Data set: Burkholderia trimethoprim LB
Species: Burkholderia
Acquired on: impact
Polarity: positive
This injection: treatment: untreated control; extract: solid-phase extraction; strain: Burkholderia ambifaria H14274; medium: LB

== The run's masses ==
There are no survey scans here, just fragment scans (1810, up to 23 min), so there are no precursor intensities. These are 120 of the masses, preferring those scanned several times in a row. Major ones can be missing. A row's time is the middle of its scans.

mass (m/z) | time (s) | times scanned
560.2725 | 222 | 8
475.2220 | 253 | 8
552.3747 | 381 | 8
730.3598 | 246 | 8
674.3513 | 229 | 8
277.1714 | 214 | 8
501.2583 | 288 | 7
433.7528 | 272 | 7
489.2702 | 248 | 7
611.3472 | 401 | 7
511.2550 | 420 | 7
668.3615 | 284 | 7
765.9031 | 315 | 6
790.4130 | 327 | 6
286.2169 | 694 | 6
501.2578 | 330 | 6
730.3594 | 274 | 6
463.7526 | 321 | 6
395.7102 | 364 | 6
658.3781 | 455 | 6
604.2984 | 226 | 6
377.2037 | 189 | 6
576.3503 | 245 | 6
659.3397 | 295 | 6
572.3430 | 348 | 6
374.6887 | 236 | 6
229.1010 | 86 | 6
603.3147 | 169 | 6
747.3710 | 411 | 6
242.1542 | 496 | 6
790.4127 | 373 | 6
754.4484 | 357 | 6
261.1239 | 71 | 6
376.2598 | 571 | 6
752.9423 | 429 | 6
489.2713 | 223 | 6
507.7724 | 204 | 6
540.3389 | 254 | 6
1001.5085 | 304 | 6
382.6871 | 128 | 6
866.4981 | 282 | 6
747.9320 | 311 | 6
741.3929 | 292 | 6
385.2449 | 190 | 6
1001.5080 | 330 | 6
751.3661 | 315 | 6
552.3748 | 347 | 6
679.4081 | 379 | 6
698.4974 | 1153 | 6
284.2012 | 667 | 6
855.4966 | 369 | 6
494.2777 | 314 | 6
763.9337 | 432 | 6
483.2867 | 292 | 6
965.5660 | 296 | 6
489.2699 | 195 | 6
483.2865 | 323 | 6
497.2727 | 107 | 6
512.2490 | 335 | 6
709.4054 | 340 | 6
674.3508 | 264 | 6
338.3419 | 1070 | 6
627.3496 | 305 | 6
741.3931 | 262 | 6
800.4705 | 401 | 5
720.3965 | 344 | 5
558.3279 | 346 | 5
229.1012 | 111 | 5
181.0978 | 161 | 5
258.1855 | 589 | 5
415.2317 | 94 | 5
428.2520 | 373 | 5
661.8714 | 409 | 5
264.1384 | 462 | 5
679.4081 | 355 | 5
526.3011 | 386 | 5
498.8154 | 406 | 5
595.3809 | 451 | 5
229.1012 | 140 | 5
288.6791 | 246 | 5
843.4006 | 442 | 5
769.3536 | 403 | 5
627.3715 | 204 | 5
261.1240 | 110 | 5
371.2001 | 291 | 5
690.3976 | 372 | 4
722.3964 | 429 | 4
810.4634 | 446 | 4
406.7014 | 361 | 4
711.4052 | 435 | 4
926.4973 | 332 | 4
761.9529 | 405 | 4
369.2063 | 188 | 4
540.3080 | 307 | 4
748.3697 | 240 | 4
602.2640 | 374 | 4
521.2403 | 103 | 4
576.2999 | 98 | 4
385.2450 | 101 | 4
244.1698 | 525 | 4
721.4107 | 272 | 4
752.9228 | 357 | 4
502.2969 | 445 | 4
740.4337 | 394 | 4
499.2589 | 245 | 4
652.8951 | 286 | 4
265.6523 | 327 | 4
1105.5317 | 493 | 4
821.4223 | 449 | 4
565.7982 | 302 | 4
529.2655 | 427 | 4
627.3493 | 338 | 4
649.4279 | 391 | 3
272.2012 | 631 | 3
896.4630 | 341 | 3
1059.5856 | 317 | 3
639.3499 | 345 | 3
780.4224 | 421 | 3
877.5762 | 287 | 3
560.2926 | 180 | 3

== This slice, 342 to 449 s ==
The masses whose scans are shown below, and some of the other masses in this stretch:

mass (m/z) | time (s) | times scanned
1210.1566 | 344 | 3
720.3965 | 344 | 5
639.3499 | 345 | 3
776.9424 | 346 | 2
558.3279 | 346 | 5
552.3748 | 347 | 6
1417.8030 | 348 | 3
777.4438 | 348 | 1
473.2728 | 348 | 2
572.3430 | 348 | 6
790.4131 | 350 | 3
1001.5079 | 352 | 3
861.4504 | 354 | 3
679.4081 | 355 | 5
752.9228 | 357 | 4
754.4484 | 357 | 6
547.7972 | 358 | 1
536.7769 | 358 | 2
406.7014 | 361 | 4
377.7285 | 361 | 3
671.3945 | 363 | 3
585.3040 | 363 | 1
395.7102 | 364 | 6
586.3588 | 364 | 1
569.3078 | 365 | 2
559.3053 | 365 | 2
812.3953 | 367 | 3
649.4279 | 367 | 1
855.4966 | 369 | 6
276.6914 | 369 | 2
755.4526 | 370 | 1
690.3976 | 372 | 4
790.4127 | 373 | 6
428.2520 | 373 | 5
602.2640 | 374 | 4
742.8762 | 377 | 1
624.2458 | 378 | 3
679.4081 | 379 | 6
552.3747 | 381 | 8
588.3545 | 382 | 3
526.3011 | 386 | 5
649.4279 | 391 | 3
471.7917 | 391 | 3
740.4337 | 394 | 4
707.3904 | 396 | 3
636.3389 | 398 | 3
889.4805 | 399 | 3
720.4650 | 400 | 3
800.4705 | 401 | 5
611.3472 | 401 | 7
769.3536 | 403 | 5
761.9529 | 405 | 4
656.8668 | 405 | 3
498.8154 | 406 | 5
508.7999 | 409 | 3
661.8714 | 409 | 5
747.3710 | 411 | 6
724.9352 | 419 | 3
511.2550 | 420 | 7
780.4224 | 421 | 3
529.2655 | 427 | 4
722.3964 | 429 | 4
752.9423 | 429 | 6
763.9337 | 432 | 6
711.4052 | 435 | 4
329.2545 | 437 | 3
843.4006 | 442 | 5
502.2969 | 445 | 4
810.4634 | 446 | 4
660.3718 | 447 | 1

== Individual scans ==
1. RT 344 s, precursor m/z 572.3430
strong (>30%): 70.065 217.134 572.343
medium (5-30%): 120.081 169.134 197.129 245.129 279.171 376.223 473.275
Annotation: [M+H]+ of C30H45N5O6; a weak lead is CC(C)CC(NC(=O)C(Cc1ccccc1)NC(=O)C1CCCN1C(=O)C1CCCN1C(=O)C(N)C(C)C)C(=O)O or something close to it. Likely class: Polypeptides.
Assigned peaks: 572.343 = C30H46N5O6+ precursor | 473.275 = C25H37N4O5+ | 376.223 = C20H30N3O4+ | 279.171 = C15H23N2O3+ | 245.129 = C14H17N2O2+ | 217.134 = C13H17N2O+ | 197.129 = C10H17N2O2+ | 169.134 = C9H17N2O+ | 70.065 = C4H8N+

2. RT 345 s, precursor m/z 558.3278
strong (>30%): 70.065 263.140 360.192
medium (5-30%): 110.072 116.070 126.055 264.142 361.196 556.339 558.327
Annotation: Likely CC(C)C(N)C(=O)NC(C(=O)N1CCCC1C(=O)N1CCCC1C(=O)NC(Cc1ccccc1)C(=O)O)C(C)C or a close isomer (C29H43N5O6, [M+H]+). Likely class: Polypeptides.
Assigned peaks: 558.327 = C29H44N5O6+ precursor | 360.192 = C19H26N3O4+ | 263.140 = C14H19N2O3+ | 126.055 = C6H8NO2+ | 116.070 = C5H10NO2+ | 110.072 = C5H8N3+ | 70.065 = C4H8N+

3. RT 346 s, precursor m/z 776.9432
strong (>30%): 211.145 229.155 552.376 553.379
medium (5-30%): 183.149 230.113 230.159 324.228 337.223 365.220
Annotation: Unassigned.

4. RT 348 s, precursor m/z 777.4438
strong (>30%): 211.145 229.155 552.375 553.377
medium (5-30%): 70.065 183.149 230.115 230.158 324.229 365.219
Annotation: By mass alone: 70.065 C4H8N+.

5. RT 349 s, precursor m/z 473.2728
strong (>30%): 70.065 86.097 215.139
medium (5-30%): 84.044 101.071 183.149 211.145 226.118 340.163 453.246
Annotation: By mass alone: 101.071 C4H9N2O+, 86.097 C5H12N+, 84.044 C4H6NO+, 70.065 C4H8N+.

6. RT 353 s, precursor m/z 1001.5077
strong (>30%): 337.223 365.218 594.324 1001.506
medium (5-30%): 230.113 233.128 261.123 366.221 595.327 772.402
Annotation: [M+H]+ of C50H68N10O12; a weak lead is CCC(C)C(NC(=O)C1CCCN1C(=O)CNC(=O)C1CCCN1C(=O)C(Cc1ccccc1)NC(=O)C1CCCN1C(=O)C(N)Cc1ccc(O)cc1)C(=O)N1CCCC1C(=O)NC(CC(N)=O)C(=O)O or something close to it. Likely class: Carboxylic acids and derivatives.
Structure candidates for C50H68N10O12 [M+H]+, most likely first: CCC(C)C(NC(=O)C1CCCN1C(=O)CNC(=O)C1CCCN1C(=O)C(Cc1ccccc1)NC(=O)C1CCCN1C(=O)C(N)Cc1ccc(O)cc1)C(=O)N1CCCC1C(=O)NC(CC(N)=O)C(=O)O 0.38 | something else 0.62
Assigned peaks: 1001.506 = C50H69N10O12+ precursor | 261.123 = C14H17N2O3+ | 233.128 = C13H17N2O2+ | 230.113 = C9H16N3O4+

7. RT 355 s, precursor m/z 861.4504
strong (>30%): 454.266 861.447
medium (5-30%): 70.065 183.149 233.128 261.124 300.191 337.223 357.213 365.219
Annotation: Tentative composition C44H61N8O10+.
Assigned peaks: 861.447 = C44H61N8O10+ precursor | 300.191 = C14H26N3O4+ | 261.124 = C14H17N2O3+ | 233.128 = C13H17N2O2+ | 70.065 = C4H8N+

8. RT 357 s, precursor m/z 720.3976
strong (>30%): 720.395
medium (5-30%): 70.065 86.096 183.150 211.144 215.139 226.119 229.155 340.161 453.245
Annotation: By mass alone: 86.096 C5H12N+, 70.065 C4H8N+.

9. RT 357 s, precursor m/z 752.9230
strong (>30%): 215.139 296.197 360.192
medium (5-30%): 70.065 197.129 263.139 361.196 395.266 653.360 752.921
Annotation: By mass alone: 70.065 C4H8N+.

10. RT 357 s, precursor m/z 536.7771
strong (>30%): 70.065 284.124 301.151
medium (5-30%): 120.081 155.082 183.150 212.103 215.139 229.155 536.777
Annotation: By mass alone: 155.082 C7H11N2O2+, 70.065 C4H8N+.

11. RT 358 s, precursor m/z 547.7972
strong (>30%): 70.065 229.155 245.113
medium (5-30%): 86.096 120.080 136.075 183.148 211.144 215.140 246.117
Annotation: By mass alone: 86.096 C5H12N+, 70.065 C4H8N+.

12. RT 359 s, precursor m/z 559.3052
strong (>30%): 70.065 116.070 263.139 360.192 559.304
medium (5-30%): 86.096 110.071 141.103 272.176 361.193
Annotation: By mass alone: 141.103 C7H13N2O+, 116.070 C5H10NO2+, 110.071 C5H8N3+, 86.096 C5H12N+, 70.065 C4H8N+.

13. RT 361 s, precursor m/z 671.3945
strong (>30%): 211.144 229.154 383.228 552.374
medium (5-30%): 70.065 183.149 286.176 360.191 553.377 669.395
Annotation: By mass alone: 70.065 C4H8N+.

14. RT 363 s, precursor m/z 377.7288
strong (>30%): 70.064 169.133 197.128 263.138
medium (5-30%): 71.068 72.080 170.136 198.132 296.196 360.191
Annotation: By mass alone: 72.080 C4H10N+, 70.064 C4H8N+.

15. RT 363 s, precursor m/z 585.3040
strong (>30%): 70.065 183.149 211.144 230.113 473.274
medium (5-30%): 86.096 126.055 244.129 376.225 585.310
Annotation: By mass alone: 126.055 C6H8NO2+, 86.096 C5H12N+, 70.065 C4H8N+.

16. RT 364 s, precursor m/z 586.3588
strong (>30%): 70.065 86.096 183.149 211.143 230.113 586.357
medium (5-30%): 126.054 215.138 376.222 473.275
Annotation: [M+H]+ of C31H47N5O6; a weak lead is CC(C)CC(N)C(=O)NC(CC(C)C)C(=O)N1CCCC1C(=O)N1CCCC1C(=O)NC(Cc1ccccc1)C(=O)O or something close to it. Likely class: Polypeptides.
Assigned peaks: 586.357 = C31H48N5O6+ precursor | 473.275 = C25H37N4O5+ | 376.222 = C20H30N3O4+ | 230.113 = C9H16N3O4+ | 126.054 = C6H8NO2+ | 86.096 = C5H12N+ | 70.065 = C4H8N+

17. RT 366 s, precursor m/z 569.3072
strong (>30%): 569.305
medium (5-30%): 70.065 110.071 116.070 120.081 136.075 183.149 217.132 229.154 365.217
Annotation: By mass alone: 110.071 C5H8N3+, 70.065 C4H8N+.

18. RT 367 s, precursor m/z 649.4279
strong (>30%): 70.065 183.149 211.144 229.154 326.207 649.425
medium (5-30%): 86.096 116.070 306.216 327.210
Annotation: By mass alone: 86.096 C5H12N+, 70.065 C4H8N+.

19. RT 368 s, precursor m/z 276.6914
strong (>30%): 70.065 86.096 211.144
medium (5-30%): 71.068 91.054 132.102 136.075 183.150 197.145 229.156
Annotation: By mass alone: 70.065 C4H8N+.

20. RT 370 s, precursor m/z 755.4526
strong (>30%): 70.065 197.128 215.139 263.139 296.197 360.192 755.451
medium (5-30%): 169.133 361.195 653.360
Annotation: By mass alone: 70.065 C4H8N+.

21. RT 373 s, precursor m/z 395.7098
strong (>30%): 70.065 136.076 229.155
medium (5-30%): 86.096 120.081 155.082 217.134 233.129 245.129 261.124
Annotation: By mass alone: 155.082 C7H11N2O2+, 136.076 C8H10NO+, 86.096 C5H12N+, 70.065 C4H8N+.

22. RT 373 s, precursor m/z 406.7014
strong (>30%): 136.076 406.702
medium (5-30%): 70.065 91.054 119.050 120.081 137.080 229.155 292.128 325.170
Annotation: By mass alone: 136.076 C8H10NO+, 91.054 C7H7+, 70.065 C4H8N+.

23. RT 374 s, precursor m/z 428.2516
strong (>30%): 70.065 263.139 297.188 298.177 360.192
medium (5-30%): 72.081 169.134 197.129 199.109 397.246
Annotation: By mass alone: 169.134 C9H17N2O+, 72.081 C4H10N+, 70.065 C4H8N+.

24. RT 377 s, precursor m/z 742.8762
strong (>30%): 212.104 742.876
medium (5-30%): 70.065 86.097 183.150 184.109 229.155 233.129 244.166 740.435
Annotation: By mass alone: 86.097 C5H12N+, 70.065 C4H8N+.

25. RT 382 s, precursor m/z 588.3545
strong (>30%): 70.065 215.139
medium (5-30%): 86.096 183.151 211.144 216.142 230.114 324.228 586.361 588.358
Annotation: By mass alone: 86.096 C5H12N+, 70.065 C4H8N+.

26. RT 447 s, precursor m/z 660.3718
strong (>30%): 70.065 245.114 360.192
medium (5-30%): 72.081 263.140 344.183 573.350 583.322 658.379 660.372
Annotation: Tentative composition C32H50N7O8+.
Assigned peaks: 660.372 = C32H50N7O8+ precursor | 583.322 = C30H43N6O6+ | 360.192 = C19H26N3O4+ | 263.140 = C14H19N2O3+ | 72.081 = C4H10N+ | 70.065 = C4H8N+

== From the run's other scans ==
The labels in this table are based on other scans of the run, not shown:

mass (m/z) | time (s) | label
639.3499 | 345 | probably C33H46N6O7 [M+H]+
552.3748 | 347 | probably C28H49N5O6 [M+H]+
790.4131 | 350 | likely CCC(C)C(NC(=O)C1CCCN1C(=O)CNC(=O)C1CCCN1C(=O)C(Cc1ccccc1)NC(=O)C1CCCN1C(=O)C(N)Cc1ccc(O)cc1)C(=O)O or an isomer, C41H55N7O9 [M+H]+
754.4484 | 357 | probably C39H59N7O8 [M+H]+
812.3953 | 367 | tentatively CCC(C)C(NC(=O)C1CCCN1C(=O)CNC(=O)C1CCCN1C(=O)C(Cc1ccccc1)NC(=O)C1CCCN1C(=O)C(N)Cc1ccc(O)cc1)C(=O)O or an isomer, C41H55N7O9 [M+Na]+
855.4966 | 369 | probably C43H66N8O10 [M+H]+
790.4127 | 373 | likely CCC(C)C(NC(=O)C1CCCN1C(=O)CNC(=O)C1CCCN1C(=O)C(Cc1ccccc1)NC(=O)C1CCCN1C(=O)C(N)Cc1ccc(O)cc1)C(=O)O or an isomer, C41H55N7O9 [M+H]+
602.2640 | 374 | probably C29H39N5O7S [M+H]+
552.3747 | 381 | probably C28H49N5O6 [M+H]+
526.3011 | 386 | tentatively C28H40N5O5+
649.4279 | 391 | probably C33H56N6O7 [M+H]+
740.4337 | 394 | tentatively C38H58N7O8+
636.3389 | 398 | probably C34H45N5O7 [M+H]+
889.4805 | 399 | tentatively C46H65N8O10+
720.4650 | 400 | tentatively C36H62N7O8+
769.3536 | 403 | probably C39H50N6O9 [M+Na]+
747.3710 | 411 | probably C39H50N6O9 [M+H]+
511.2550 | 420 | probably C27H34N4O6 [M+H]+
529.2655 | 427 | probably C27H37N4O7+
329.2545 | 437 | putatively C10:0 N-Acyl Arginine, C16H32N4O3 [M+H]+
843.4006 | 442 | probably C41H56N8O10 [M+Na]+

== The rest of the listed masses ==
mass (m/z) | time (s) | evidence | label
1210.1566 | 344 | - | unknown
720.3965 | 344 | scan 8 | unknown
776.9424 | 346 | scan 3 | unknown
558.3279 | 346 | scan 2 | likely CC(C)C(N)C(=O)NC(C(=O)N1CCCC1C(=O)N1CCCC1C(=O)NC(Cc1ccccc1)C(=O)O)C(C)C or an isomer, C29H43N5O6 [M+H]+
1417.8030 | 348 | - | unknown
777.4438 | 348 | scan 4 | unknown
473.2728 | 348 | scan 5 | unknown
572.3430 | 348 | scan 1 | tentatively CC(C)CC(NC(=O)C(Cc1ccccc1)NC(=O)C1CCCN1C(=O)C1CCCN1C(=O)C(N)C(C)C)C(=O)O or an isomer, C30H45N5O6 [M+H]+
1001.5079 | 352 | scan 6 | tentatively CCC(C)C(NC(=O)C1CCCN1C(=O)CNC(=O)C1CCCN1C(=O)C(Cc1ccccc1)NC(=O)C1CCCN1C(=O)C(N)Cc1ccc(O)cc1)C(=O)N1CCCC1C(=O)NC(CC(N)=O)C(=O)O or an isomer, C50H68N10O12 [M+H]+
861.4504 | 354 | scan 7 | tentatively C44H61N8O10+
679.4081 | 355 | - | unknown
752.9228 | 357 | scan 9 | unknown
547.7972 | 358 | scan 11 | unknown
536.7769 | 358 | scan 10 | unknown
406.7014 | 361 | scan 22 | unknown
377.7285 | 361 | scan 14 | unknown
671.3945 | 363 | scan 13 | unknown
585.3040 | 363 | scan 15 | unknown
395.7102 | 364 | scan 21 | unknown
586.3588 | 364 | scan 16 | tentatively CC(C)CC(N)C(=O)NC(CC(C)C)C(=O)N1CCCC1C(=O)N1CCCC1C(=O)NC(Cc1ccccc1)C(=O)O or an isomer, C31H47N5O6 [M+H]+
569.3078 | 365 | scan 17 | unknown
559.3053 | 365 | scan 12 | unknown
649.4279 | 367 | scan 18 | unknown
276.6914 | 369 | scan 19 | unknown
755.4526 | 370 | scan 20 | unknown
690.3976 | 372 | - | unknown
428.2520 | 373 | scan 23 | unknown
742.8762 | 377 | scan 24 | unknown
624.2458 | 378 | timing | probably [M+Na]+ of the molecule that gives 602.2640 (C29H39N5O7S)
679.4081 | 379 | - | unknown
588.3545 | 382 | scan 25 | unknown
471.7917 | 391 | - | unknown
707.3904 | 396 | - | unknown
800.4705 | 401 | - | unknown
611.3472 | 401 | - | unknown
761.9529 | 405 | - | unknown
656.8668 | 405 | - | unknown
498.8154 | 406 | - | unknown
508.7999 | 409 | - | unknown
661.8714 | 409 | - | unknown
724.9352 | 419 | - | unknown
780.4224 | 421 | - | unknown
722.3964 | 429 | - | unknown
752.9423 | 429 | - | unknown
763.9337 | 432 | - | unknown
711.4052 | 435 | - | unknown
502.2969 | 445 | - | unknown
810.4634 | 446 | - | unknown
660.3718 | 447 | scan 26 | tentatively C32H50N7O8+

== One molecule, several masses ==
- At 374 s, 2 masses probably come from one molecule, C29H39N5O7S: 602.2640 [M+H]+ and 624.2458 [M+Na]+.